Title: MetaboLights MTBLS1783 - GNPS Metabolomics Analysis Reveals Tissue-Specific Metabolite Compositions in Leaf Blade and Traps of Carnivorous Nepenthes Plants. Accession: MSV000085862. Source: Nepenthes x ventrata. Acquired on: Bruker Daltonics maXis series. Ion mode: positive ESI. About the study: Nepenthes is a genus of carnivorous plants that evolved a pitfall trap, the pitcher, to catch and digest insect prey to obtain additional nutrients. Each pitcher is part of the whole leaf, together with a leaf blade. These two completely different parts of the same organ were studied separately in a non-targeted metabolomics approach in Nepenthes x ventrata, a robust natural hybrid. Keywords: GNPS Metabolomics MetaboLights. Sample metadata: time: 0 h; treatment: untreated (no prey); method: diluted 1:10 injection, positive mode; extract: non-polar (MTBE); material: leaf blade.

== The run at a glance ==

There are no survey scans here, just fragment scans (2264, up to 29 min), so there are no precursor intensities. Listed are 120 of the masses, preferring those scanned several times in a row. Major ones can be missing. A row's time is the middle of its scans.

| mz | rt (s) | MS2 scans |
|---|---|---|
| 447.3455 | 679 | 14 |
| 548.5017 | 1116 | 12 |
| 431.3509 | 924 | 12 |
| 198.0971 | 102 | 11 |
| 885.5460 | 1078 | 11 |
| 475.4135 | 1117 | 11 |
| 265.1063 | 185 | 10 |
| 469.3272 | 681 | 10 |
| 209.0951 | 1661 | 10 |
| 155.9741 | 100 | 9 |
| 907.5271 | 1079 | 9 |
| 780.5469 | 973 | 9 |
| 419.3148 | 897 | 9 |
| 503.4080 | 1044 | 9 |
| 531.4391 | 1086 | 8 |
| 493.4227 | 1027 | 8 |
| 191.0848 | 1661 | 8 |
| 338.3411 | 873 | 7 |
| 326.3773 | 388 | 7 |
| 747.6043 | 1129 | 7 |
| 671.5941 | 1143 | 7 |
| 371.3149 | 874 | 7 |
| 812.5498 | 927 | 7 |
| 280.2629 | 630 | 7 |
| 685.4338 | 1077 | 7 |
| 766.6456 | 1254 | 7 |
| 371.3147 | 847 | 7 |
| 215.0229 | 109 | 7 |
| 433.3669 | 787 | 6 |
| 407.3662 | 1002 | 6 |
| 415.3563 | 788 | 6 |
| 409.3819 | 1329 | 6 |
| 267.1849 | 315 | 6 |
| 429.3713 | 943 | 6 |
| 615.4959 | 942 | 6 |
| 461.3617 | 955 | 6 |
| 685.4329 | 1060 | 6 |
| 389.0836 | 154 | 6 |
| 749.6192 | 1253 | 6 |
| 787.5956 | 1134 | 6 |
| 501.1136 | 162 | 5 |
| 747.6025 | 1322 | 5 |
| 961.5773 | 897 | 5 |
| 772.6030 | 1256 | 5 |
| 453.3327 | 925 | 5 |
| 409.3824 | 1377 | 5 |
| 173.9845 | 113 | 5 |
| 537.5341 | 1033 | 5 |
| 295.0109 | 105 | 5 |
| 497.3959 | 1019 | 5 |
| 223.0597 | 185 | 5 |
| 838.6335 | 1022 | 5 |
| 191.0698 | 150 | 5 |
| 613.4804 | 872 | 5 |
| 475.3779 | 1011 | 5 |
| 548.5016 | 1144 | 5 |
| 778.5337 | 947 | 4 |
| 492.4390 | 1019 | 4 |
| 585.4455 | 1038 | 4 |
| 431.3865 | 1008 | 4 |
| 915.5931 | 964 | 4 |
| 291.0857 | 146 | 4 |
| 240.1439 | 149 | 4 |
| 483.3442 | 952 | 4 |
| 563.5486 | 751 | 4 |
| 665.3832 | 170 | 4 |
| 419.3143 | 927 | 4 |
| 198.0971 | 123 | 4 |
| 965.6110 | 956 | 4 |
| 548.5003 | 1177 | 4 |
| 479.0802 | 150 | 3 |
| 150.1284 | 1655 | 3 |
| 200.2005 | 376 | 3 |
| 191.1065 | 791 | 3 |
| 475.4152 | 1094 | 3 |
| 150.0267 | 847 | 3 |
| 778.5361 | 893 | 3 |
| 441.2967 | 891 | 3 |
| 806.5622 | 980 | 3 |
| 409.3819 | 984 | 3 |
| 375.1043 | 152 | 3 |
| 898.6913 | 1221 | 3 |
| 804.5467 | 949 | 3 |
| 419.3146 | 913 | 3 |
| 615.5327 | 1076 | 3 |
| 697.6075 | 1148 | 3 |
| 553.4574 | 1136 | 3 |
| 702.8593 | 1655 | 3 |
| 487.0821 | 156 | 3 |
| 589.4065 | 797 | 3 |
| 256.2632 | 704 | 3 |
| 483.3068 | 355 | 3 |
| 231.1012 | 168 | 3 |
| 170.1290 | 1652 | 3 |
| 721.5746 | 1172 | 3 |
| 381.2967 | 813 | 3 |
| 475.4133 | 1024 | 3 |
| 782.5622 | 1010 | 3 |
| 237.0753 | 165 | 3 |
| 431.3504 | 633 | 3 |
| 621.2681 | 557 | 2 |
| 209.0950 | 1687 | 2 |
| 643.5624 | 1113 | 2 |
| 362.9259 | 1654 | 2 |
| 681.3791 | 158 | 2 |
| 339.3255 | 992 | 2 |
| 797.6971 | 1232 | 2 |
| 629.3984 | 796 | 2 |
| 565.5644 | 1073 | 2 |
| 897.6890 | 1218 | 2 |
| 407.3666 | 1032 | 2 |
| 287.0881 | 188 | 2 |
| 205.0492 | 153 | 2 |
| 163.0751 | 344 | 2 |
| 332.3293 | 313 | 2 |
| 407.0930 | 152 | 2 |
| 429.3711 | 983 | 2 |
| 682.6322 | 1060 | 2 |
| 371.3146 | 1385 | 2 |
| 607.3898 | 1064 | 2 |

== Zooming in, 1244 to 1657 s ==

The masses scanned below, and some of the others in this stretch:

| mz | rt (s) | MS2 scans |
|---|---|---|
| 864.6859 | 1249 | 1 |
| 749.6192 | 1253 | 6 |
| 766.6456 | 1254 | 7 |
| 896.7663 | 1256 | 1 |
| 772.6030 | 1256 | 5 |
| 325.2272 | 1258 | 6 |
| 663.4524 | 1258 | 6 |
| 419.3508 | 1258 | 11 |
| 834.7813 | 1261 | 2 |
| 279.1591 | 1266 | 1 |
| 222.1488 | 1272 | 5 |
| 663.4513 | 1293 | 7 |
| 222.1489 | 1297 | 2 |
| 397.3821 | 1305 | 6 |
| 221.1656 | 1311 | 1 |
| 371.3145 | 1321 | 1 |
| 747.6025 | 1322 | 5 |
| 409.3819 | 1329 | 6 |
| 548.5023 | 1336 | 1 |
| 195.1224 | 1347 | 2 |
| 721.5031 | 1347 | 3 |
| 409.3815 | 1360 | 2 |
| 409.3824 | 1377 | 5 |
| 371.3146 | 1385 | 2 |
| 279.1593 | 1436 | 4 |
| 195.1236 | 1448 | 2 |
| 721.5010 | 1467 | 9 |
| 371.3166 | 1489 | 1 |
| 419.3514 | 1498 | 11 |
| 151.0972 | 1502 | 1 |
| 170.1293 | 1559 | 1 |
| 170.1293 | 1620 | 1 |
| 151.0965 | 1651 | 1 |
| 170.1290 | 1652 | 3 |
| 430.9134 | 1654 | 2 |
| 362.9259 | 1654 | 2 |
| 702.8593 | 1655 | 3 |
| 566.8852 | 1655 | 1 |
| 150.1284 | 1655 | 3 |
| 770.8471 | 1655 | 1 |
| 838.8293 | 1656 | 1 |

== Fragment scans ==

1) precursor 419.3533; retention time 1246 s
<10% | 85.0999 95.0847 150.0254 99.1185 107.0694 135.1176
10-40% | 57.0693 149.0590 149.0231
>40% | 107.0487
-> [M+H]+ of C27H46O3; a weak lead is octadecyl 3-(4-hydroxyphenyl)propanoate, CCCCCCCCCCCCCCCCCCOC(=O)CCc1ccc(O)cc1 or something close to it. Estimated probability 0.51.
Possible structures for C27H46O3 [M+H]+ (probability):
octadecyl 3-(4-hydroxyphenyl)propanoate, CCCCCCCCCCCCCCCCCCOC(=O)CCc1ccc(O)cc1: 35%
3-(4-octadecoxyphenyl)propanoic acid, CCCCCCCCCCCCCCCCCCOc1ccc(CCC(=O)O)cc1: 5%
none of these: 60%
Assigned peaks:
149.0590 C9H9O2+
135.1176 C10H15+
107.0694 C4H11O3+
107.0487 C7H7O+
95.0847 C7H11+
57.0693 C4H9+

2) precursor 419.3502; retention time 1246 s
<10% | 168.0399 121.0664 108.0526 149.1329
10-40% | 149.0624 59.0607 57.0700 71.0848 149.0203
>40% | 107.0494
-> Likely formula C27H46O3 ([M+H]+, ion C27H47O3+). A better scan would help confirm this. Estimated probability 0.92.
Possible structures for C27H46O3 [M+H]+ (probability):
octadecyl 3-(4-hydroxyphenyl)propanoate, CCCCCCCCCCCCCCCCCCOC(=O)CCc1ccc(O)cc1: 30%
3-(4-octadecoxyphenyl)propanoic acid, CCCCCCCCCCCCCCCCCCOc1ccc(CCC(=O)O)cc1: 3%
none of these: 67%
Assigned peaks:
149.1329 C11H17+
107.0494 C7H7O+
71.0848 C5H11+
57.0700 C4H9+

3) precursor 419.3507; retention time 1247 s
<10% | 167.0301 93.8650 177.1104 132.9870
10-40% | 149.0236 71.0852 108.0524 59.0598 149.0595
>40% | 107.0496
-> Likely formula C27H46O3 ([M+H]+, ion C27H47O3+). Estimated probability 0.95. Likely class: Fatty Acyls.
Possible structures for C27H46O3 [M+H]+ (probability):
octadecyl 3-(4-hydroxyphenyl)propanoate, CCCCCCCCCCCCCCCCCCOC(=O)CCc1ccc(O)cc1: 16%
none of these: 84%
Assigned peaks:
149.0595 C9H9O2+
107.0496 C7H7O+
71.0852 C5H11+

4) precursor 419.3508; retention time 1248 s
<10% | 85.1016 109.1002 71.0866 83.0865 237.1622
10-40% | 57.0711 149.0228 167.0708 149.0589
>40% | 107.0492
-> Likely formula C27H46O3 ([M+H]+, ion C27H47O3+). A better scan would help confirm this. Estimated probability 0.92.
Possible structures for C27H46O3 [M+H]+ (probability):
octadecyl 3-(4-hydroxyphenyl)propanoate, CCCCCCCCCCCCCCCCCCOC(=O)CCc1ccc(O)cc1: 30%
3-(4-octadecoxyphenyl)propanoic acid, CCCCCCCCCCCCCCCCCCOc1ccc(CCC(=O)O)cc1: 3%
none of these: 67%
Assigned peaks:
167.0708 C9H11O3+
149.0589 C9H9O2+
109.1002 C8H13+
107.0492 C7H7O+
85.1016 C6H13+

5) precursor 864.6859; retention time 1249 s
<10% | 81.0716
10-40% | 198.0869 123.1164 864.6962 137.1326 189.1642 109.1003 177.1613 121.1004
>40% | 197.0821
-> Small ions: 137.1326 C10H17+, 123.1164 C9H15+, 121.1004 C9H13+, 109.1003 C8H13+. No confident formula. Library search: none.

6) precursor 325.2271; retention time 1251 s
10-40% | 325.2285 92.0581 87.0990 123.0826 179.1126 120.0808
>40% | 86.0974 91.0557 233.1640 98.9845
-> Composition C21H29N2O+; not identified further. A better scan would help confirm this.

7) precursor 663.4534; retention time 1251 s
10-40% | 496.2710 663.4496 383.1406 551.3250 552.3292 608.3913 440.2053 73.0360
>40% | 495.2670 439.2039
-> [M+H]+ of C42H63O4P, probably Tris(2,4-di-tert-butylphenyl)phosphate, CC(C)(C)c1ccc(OP(=O)(Oc2ccc(C(C)(C)C)cc2C(C)(C)C)Oc2ccc(C(C)(C)C)cc2C(C)(C)C)c(C(C)(C)C)c1. Estimated probability 0.77. Likely class: Organic phosphoric acids and derivatives.
Possible structures for C42H63O4P [M+H]+ (probability):
Tris(2,4-di-tert-butylphenyl)phosphate, CC(C)(C)c1ccc(OP(=O)(Oc2ccc(C(C)(C)C)cc2C(C)(C)C)Oc2ccc(C(C)(C)C)cc2C(C)(C)C)c(C(C)(C)C)c1: 77%
none of these: 23%
Assigned peaks:
663.4496 C42H64O4P+ precursor
495.2670 C30H40O4P+
439.2039 C26H32O4P+
383.1406 C22H24O4P+

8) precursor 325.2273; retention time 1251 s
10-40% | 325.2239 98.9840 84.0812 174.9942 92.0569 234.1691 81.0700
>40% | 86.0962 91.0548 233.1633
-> [M]+ of C21H29N2O, probably Denatonium, CC[N+](CC)(CC(=O)Nc1c(C)cccc1C)Cc1ccccc1. Estimated probability 0.85. Likely class: Carboxylic acids and derivatives.
Possible structures for C21H29N2O [M]+ (probability):
Denatonium, CC[N+](CC)(CC(=O)Nc1c(C)cccc1C)Cc1ccccc1: 85%
none of these: 15%
Assigned peaks:
325.2239 C21H29N2O+ precursor
91.0548 C7H7+ benzyl/tropylium
86.0962 C5H12N+
84.0812 C5H10N+
81.0700 C6H9+

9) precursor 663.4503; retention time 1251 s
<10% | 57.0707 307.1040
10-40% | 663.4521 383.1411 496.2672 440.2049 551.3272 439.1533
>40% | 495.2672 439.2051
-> No confident formula. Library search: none.

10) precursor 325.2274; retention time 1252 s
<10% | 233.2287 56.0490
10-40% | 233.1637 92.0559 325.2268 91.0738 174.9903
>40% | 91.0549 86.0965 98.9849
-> [M]+ of C21H29N2O, probably Denatonium, CC[N+](CC)(CC(=O)Nc1c(C)cccc1C)Cc1ccccc1. Estimated probability 0.86. Likely class: Carboxylic acids and derivatives.
Possible structures for C21H29N2O [M]+ (probability):
Denatonium, CC[N+](CC)(CC(=O)Nc1c(C)cccc1C)Cc1ccccc1: 86%
none of these: 14%
Assigned peaks:
325.2268 C21H29N2O+ precursor
233.1637 C14H21N2O+ (loss of C7H8)
91.0549 C7H7+ benzyl/tropylium
86.0965 C5H12N+
56.0490 C3H6N+

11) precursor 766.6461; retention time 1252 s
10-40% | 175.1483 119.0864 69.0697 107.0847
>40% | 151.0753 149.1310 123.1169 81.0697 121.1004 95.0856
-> Ion formula probably C53H84NO2+. Estimated probability 0.58.
Possible structures for C53H80O2 [M+NH4]+ (probability):
Plastoquinone, CC(C)=CCCC(C)=CCCC(C)=CCCC(C)=CCCC(C)=CCCC(C)=CCCC(C)=CCCC(C)=CCCC(C)=CCC1=CC(=O)C(C)=C(C)C1=O: 14%
none of these: 86%
Assigned peaks:
175.1483 C13H19+
151.0753 C9H11O2+
123.1169 C9H15+
121.1004 C9H13+
119.0864 C9H11+
107.0847 C8H11+
95.0856 C7H11+
81.0697 C6H9+
69.0697 C5H9+

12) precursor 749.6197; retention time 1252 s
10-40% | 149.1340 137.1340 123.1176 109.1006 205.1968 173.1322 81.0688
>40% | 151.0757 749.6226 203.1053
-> Ion formula probably C53H81O2+.

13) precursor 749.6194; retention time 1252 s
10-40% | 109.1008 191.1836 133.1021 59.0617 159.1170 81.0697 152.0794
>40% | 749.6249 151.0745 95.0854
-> Ion formula probably C53H81O2+. A better scan would help confirm this. Much of the strong signal is not assigned to this ion.

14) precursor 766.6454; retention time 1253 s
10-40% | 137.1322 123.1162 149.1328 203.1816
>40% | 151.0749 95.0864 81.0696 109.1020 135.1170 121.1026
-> [M+NH4]+ of C53H80O2; best candidate, uncertain: Plastoquinone, CC(C)=CCCC(C)=CCCC(C)=CCCC(C)=CCCC(C)=CCCC(C)=CCCC(C)=CCCC(C)=CCCC(C)=CCC1=CC(=O)C(C)=C(C)C1=O. Estimated probability 0.65. Likely class: Prenol lipids.
Possible structures for C53H80O2 [M+NH4]+ (probability):
Plastoquinone, CC(C)=CCCC(C)=CCCC(C)=CCCC(C)=CCCC(C)=CCCC(C)=CCCC(C)=CCCC(C)=CCCC(C)=CCC1=CC(=O)C(C)=C(C)C1=O: 65%
none of these: 35%
Assigned peaks:
151.0749 C9H11O2+
149.1328 C11H17+
137.1322 C10H17+
135.1170 C10H15+
123.1162 C9H15+
109.1020 C8H13+
95.0864 C7H11+
81.0696 C6H9+

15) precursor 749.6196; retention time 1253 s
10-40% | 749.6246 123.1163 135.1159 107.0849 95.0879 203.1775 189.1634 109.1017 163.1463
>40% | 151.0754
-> Elutes with scan 14, and together they fit one molecule, C53H80O2, as [M+NH4]+ there and [M+H]+ here. That would make the ion C53H81O2+.
Possible structures for C53H80O2 [M+H]+ (probability):
Plastoquinone, CC(C)=CCCC(C)=CCCC(C)=CCCC(C)=CCCC(C)=CCCC(C)=CCCC(C)=CCCC(C)=CCCC(C)=CCC1=CC(=O)C(C)=C(C)C1=O: 28%
CC(C)=CCCC(C)=CCCC(C)=CCCC(C)=CCCC(C)=CCCC(C)=CCCC(C)=CCCC(C)=CCCC(C)=CCCC1=CC(=O)C=C(C)C1=O: 7%
CC(C)=CCCC(C)=CCCC(C)=CCCC(C)=CCCC(C)=CCCC=C(C)CCC(C)=CCCC(C)=CCCC(C)=CCC1=CC(=O)C(C)=C(C)C1=O: 5%
none of these: 60%
Assigned peaks:
749.6246 C53H81O2+ precursor
189.1634 C14H21+
151.0754 C9H11O2+
135.1159 C10H15+
123.1163 C9H15+
109.1017 C8H13+
107.0849 C8H11+

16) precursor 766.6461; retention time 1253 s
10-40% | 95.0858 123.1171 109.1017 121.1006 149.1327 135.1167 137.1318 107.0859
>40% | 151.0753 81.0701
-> [M+NH4]+ of C53H80O2; best candidate, uncertain: Plastoquinone, CC(C)=CCCC(C)=CCCC(C)=CCCC(C)=CCCC(C)=CCCC(C)=CCCC(C)=CCCC(C)=CCCC(C)=CCC1=CC(=O)C(C)=C(C)C1=O. Estimated probability 0.65. Likely class: Prenol lipids.
Possible structures for C53H80O2 [M+NH4]+ (probability):
Plastoquinone, CC(C)=CCCC(C)=CCCC(C)=CCCC(C)=CCCC(C)=CCCC(C)=CCCC(C)=CCCC(C)=CCCC(C)=CCC1=CC(=O)C(C)=C(C)C1=O: 65%
none of these: 35%
Assigned peaks:
151.0753 C9H11O2+
149.1327 C11H17+
137.1318 C10H17+
135.1167 C10H15+
123.1171 C9H15+
121.1006 C9H13+
109.1017 C8H13+
107.0859 C8H11+
95.0858 C7H11+
81.0701 C6H9+

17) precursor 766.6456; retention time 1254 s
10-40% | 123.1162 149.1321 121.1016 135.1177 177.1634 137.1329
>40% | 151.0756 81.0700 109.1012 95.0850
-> [M+NH4]+ of C53H80O2; best candidate, uncertain: Plastoquinone, CC(C)=CCCC(C)=CCCC(C)=CCCC(C)=CCCC(C)=CCCC(C)=CCCC(C)=CCCC(C)=CCCC(C)=CCC1=CC(=O)C(C)=C(C)C1=O. Estimated probability 0.66. Likely class: Prenol lipids.
Possible structures for C53H80O2 [M+NH4]+ (probability):
Plastoquinone, CC(C)=CCCC(C)=CCCC(C)=CCCC(C)=CCCC(C)=CCCC(C)=CCCC(C)=CCCC(C)=CCCC(C)=CCC1=CC(=O)C(C)=C(C)C1=O: 66%
none of these: 34%
Assigned peaks:
177.1634 C13H21+
151.0756 C9H11O2+
149.1321 C11H17+
137.1329 C10H17+
123.1162 C9H15+
121.1016 C9H13+
109.1012 C8H13+
95.0850 C7H11+
81.0700 C6H9+

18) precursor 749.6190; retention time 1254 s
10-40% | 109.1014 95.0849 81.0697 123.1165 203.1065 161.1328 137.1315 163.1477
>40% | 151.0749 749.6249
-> Comes out with scan 14, and together they fit one molecule, C53H80O2, as [M+NH4]+ there and [M+H]+ here. So this ion is probably C53H81O2+.
Possible structures for C53H80O2 [M+H]+ (probability):
Plastoquinone, CC(C)=CCCC(C)=CCCC(C)=CCCC(C)=CCCC(C)=CCCC(C)=CCCC(C)=CCCC(C)=CCCC(C)=CCC1=CC(=O)C(C)=C(C)C1=O: 23%
CC(C)=CCCC(C)=CCCC(C)=CCCC(C)=CCCC(C)=CCCC=C(C)CCC(C)=CCCC(C)=CCCC(C)=CCC1=CC(=O)C(C)=C(C)C1=O: 4%
none of these: 73%
Assigned peaks:
749.6249 C53H81O2+ precursor
203.1065 C13H15O2+
163.1477 C12H19+
161.1328 C12H17+
151.0749 C9H11O2+
137.1315 C10H17+
123.1165 C9H15+
109.1014 C8H13+
95.0849 C7H11+
81.0697 C6H9+

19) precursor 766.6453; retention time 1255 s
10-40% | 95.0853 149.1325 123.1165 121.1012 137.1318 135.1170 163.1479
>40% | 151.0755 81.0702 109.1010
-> [M+NH4]+ of C53H80O2; best candidate, uncertain: Plastoquinone, CC(C)=CCCC(C)=CCCC(C)=CCCC(C)=CCCC(C)=CCCC(C)=CCCC(C)=CCCC(C)=CCCC(C)=CCC1=CC(=O)C(C)=C(C)C1=O. Estimated probability 0.65. Likely class: Prenol lipids.
Possible structures for C53H80O2 [M+NH4]+ (probability):
Plastoquinone, CC(C)=CCCC(C)=CCCC(C)=CCCC(C)=CCCC(C)=CCCC(C)=CCCC(C)=CCCC(C)=CCCC(C)=CCC1=CC(=O)C(C)=C(C)C1=O: 65%
none of these: 35%
Assigned peaks:
163.1479 C12H19+
151.0755 C9H11O2+
149.1325 C11H17+
137.1318 C10H17+
135.1170 C10H15+
123.1165 C9H15+
121.1012 C9H13+
109.1010 C8H13+
95.0853 C7H11+
81.0702 C6H9+

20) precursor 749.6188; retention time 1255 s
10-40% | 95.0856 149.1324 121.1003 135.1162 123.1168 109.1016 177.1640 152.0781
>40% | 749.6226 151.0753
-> Elutes with scan 14, and the two masses fit one molecule, C53H80O2, as [M+NH4]+ there and [M+H]+ here. That would make the ion C53H81O2+.
Possible structures for C53H80O2 [M+H]+ (probability):
Plastoquinone, CC(C)=CCCC(C)=CCCC(C)=CCCC(C)=CCCC(C)=CCCC(C)=CCCC(C)=CCCC(C)=CCCC(C)=CCC1=CC(=O)C(C)=C(C)C1=O: 23%
CC(C)=CCCC(C)=CCCC(C)=CCCC(C)=CCCC(C)=CCCC=C(C)CCC(C)=CCCC(C)=CCCC(C)=CCC1=CC(=O)C(C)=C(C)C1=O: 4%
none of these: 73%
Assigned peaks:
749.6226 C53H81O2+ precursor
177.1640 C13H21+
151.0753 C9H11O2+
149.1324 C11H17+
135.1162 C10H15+
123.1168 C9H15+
121.1003 C9H13+
109.1016 C8H13+
95.0856 C7H11+

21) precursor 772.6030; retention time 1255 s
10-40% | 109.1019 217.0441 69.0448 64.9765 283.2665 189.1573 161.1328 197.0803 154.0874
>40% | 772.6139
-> Small ions: 161.1328 C12H17+, 109.1019 C8H13+, 69.0448 C3H5N2+. No confident formula. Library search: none.

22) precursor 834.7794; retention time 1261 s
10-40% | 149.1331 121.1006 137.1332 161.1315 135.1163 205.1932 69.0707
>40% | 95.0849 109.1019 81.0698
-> Small ions: 161.1315 C12H17+, 149.1331 C11H17+, 135.1163 C10H15+, 121.1006 C9H13+, 109.1019 C8H13+, 95.0849 C7H11+, 81.0698 C6H9+. No confident formula. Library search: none.

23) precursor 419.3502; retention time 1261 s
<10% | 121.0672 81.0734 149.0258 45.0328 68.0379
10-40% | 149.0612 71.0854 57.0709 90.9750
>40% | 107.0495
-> Likely formula C27H46O3 ([M+H]+, ion C27H47O3+). Estimated probability 0.71.
Possible structures for C27H46O3 [M+H]+ (probability):
octadecyl 3-(4-hydroxyphenyl)propanoate, CCCCCCCCCCCCCCCCCCOC(=O)CCc1ccc(O)cc1: 7%
methyl 2-(4-octadecoxyphenyl)acetate, CCCCCCCCCCCCCCCCCCOc1ccc(CC(=O)OC)cc1: 3%
octadecyl 3-(2-hydroxyphenyl)propanoate, CCCCCCCCCCCCCCCCCCOC(=O)CCc1ccccc1O: 3%
none of these: 87%
Assigned peaks:
107.0495 C7H7O+
71.0854 C5H11+
45.0328 C2H5O+

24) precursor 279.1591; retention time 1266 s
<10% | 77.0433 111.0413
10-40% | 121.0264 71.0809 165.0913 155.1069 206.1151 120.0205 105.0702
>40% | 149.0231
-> Composition C16H23O4+; not identified further. Estimated probability 0.99. Likely class: Benzene and substituted derivatives.
Possible structures for C16H22O4 [M+H]+ (probability):
Diisobutyl phthalate, CC(C)COC(=O)c1ccccc1C(=O)OCC(C)C: 10%
Octyl hydrogen phthalate, CCCCCCCCOC(=O)c1ccccc1C(=O)O: 7%
Dibutyl phthalate, CCCCOC(=O)c1ccccc1C(=O)OCCCC: 6%
2-Methyl butyl propyl phthalate, CCCOC(=O)c1ccccc1C(=O)OCC(C)CC: 4%
1-O-pentyl 2-O-propan-2-yl benzene-1,2-dicarboxylate, CCCCCOC(=O)c1ccccc1C(=O)OC(C)C: 3%
none of these: 70%
Assigned peaks:
165.0913 C10H13O2+
155.1069 C9H15O2+
149.0231 C8H5O3+
120.0205 C7H4O2+•
105.0702 C8H9+

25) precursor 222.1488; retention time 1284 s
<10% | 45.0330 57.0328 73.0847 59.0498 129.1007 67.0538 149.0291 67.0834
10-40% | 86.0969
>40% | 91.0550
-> Composition C13H20NO2+; not identified further. Estimated probability 0.96.
Assigned peaks:
91.0550 C7H7+
86.0969 C5H12N+
67.0538 C5H7+
59.0498 C3H7O+
57.0328 C3H5O+
45.0330 C2H5O+

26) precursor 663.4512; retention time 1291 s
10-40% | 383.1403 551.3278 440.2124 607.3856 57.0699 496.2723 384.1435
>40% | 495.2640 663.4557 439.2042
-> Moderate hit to Tris(2,4-di-tert-butylphenyl)phosphate, c1(C(C)(C)C)ccc(OP(=O)(Oc2ccc(C(C)(C)C)cc2C(C)(C)C)Oc2ccc(C(C)(C)C)cc2C(C)(C)C)c(C(C)(C)C)c1; C42H63O4P as [M+H]+. The formula is firmer than the structure. Class: Organic phosphoric acids and derivatives.
Assigned peaks:
663.4557 C42H64O4P+ precursor
551.3278 C34H48O4P+
496.2723 C30H41O4P+•
495.2640 C30H40O4P+
440.2124 C26H33O4P+•
439.2042 C26H32O4P+
383.1403 C22H24O4P+

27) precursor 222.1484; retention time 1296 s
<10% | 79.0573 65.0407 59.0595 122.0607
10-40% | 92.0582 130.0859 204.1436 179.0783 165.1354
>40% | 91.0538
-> Composition C13H20NO2+; not identified further. Estimated probability 0.98.
Assigned peaks:
130.0859 C6H12NO2+ (loss of C7H8)
122.0607 C7H8NO+
91.0538 C7H7+

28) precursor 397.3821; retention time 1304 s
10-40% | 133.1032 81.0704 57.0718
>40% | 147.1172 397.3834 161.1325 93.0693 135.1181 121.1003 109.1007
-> Composition C29H49+; not identified further. Estimated probability 0.97. Likely class: Steroids and steroid derivatives.
Possible structures for C29H48 [M+H]+ (probability):
CC1CCC2(C)C(=CCC3C2CCC2(C)C(C(C)C=CC(C)C(C)C)CCC32)C1: 11%
CCC(C=CC(C)C1CCC2C3CCC4=CCCCC4(C)C3CCC12C)C(C)C: 7%
CCC(C=CCC1CCC2C3CC=C4CC(C)CCC4(C)C3CCC12C)C(C)C: 7%
CCC(=CCC(C)C1CCC2C3CC=C4CCCCC4(C)C3CCC12C)C(C)C: 6%
none of these: 69%
Assigned peaks:
397.3834 C29H49+ precursor
161.1325 C12H17+
147.1172 C11H15+
121.1003 C9H13+
109.1007 C8H13+
93.0693 C7H9+
81.0704 C6H9+

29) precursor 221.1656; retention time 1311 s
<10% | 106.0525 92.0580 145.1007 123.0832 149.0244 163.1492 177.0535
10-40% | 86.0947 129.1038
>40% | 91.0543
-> Likely formula C13H20N2O ([M+H]+, ion C13H21N2O+). A better scan would help confirm this. Estimated probability 0.70.
Assigned peaks:
145.1007 C11H13+ (loss of C2H8N2O)
91.0543 C7H7+

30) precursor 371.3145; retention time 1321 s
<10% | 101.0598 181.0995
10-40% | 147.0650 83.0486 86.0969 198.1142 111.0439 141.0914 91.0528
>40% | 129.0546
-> Small ions: 141.0914 C8H13O2+, 129.0546 C6H9O3+, 101.0598 C5H9O2+, 86.0969 C5H12N+. Commonly read as 86.0969 (leucine or isoleucine immonium), though other structures fit. No confident formula. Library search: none.

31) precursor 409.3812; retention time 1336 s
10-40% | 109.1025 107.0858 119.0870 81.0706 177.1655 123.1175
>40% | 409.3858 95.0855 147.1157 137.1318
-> Small ions: 137.1318 C10H17+, 123.1175 C9H15+, 107.0858 C8H11+, 95.0855 C7H11+, 81.0706 C6H9+. No confident formula. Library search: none.

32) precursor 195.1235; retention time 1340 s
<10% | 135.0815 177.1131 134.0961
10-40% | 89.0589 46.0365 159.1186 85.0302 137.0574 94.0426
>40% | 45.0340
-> Small ions: 134.0961 C9H12N+, 45.0340 C2H5O+. Ranked ion formulas (unconfirmed): C9H15N4O+, score 0.59. If right, neutral C9H14N4O, [M+H]+. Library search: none.

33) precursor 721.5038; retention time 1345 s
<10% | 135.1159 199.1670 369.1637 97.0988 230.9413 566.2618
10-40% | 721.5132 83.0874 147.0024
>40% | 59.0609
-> Small ions: 135.1159 C10H15+, 59.0609 C2H7N2+. No confident formula. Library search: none.

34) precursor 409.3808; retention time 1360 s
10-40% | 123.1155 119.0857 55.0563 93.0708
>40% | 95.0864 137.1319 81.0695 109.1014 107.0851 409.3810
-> Composition C30H49+; not identified further. A better scan would help confirm this. Estimated probability 0.96.
Possible structures for C30H50O [M+H-H2O]+ (probability):
Citrostadienol, CC=C(CCC(C)C1CCC2C3=CCC4C(C)C(O)CCC4(C)C3CCC21C)C(C)C: 6%
C=C(C(C)C)C(CC)CC(C)C1CCC2C3CC=C4CC(O)CCC4(C)C3CCC12C: 5%
none of these: 89%
Assigned peaks:
409.3810 C30H49+ precursor
137.1319 C10H17+
119.0857 C9H11+
109.1014 C8H13+
107.0851 C8H11+
95.0864 C7H11+
93.0708 C7H9+
81.0695 C6H9+

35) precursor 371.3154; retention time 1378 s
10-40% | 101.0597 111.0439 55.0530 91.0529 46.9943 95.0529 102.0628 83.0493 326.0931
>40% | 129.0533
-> Composition C22H43O4+; not identified further.

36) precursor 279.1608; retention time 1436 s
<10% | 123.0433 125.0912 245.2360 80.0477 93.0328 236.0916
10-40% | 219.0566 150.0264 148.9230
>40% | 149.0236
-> No confident formula. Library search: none.

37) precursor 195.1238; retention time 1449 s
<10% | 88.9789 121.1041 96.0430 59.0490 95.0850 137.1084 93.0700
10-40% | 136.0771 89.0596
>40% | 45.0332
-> Small ions: 89.0596 C4H9O2+, 59.0490 C3H7O+, 45.0332 C2H5O+. No confident formula. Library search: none.

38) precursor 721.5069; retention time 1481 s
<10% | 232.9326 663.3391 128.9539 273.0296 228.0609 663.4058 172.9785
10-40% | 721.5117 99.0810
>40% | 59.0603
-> Small ions: 99.0810 C6H11O+, 59.0603 C2H7N2+. No confident formula. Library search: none.

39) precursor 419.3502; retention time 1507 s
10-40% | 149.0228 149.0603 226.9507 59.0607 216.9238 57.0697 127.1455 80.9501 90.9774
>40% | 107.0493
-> Likely formula C27H46O3 ([M+H]+, ion C27H47O3+). Estimated probability 0.93. Likely class: Fatty Acyls. A better scan would help confirm this.
Possible structures for C27H46O3 [M+H]+ (probability):
octadecyl 3-(4-hydroxyphenyl)propanoate, CCCCCCCCCCCCCCCCCCOC(=O)CCc1ccc(O)cc1: 29%
none of these: 71%
Assigned peaks:
149.0603 C9H9O2+
107.0493 C7H7O+
57.0697 C4H9+

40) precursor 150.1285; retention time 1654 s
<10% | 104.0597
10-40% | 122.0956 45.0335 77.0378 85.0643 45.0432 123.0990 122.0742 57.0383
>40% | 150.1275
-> Small ions: 122.0956 C8H12N+, 77.0378 C6H5+. No confident formula. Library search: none.

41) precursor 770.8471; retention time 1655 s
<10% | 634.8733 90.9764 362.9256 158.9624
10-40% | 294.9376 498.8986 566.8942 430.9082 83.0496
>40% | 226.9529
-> Small ions: 83.0496 C5H7O+. No confident formula. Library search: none.

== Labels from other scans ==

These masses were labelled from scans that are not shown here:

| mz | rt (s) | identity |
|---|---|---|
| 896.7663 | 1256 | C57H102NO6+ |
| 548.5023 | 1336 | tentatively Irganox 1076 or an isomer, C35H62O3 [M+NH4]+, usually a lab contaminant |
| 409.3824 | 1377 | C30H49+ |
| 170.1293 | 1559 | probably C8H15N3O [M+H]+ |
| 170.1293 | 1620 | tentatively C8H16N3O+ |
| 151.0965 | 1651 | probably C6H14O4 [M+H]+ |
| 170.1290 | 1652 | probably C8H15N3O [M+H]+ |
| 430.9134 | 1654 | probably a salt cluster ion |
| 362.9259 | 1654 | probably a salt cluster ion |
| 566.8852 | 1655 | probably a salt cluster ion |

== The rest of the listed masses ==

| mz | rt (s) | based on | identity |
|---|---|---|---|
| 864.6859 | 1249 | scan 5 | not assigned |
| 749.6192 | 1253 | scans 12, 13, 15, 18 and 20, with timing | probably [M+H]+ of the molecule that gives 766.6456 (tentatively Plastoquinone) |
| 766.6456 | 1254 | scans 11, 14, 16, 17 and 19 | tentatively Plastoquinone, C53H80O2 [M+NH4]+ |
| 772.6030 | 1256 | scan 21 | not assigned |
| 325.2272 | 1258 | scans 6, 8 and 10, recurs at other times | likely Denatonium, C21H29N2O [M]+, usually a lab contaminant (perhaps background, or a peak's tail) |
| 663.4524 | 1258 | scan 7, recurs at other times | likely Tris(2,4-di-tert-butylphenyl)phosphate, C42H63O4P [M+H]+, usually a lab contaminant (perhaps background, or a peak's tail) |
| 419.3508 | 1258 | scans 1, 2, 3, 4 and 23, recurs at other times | tentatively octadecyl 3-(4-hydroxyphenyl)propanoate or an isomer, C27H46O3 [M+H]+, usually a lab contaminant (perhaps background, or a peak's tail) |
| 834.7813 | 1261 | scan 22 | not assigned |
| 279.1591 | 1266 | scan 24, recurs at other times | C16H23O4+ (perhaps background, or a peak's tail) |
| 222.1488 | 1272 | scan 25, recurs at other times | C13H20NO2+ (perhaps background, or a peak's tail) |
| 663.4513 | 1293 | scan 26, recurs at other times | tentatively Tris(2,4-di-tert-butylphenyl)phosphate or an isomer, C42H63O4P [M+H]+, usually a lab contaminant (perhaps background, or a peak's tail) |
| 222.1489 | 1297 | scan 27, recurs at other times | C13H20NO2+ (perhaps background, or a peak's tail) |
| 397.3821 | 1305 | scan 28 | C29H49+ |
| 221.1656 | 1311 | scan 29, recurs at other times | probably C13H20N2O [M+H]+ (perhaps background, or a peak's tail) |
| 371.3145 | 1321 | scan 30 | not assigned |
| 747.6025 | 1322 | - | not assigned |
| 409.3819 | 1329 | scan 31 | not assigned |
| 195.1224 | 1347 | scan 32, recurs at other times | not assigned (perhaps background, or a peak's tail) |
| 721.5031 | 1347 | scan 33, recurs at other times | not assigned (perhaps background, or a peak's tail) |
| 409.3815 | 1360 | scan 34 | probably C30H49+ |
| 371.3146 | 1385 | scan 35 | probably C22H43O4+ |
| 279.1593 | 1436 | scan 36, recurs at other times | not assigned (perhaps background, or a peak's tail) |
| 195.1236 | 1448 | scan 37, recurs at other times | not assigned (perhaps background, or a peak's tail) |
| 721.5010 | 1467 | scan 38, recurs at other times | not assigned (perhaps background, or a peak's tail) |
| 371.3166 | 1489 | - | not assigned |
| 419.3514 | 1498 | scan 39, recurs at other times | probably C27H46O3 [M+H]+ (perhaps background, or a peak's tail) |
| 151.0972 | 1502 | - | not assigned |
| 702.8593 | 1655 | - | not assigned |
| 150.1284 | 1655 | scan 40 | not assigned |
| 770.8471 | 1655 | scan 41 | not assigned |
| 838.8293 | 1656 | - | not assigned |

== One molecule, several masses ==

- At 1254 s, 2 masses probably come from one molecule, tentatively Plastoquinone (C53H80O2): 766.6456 [M+NH4]+ and 749.6192 [M+H]+.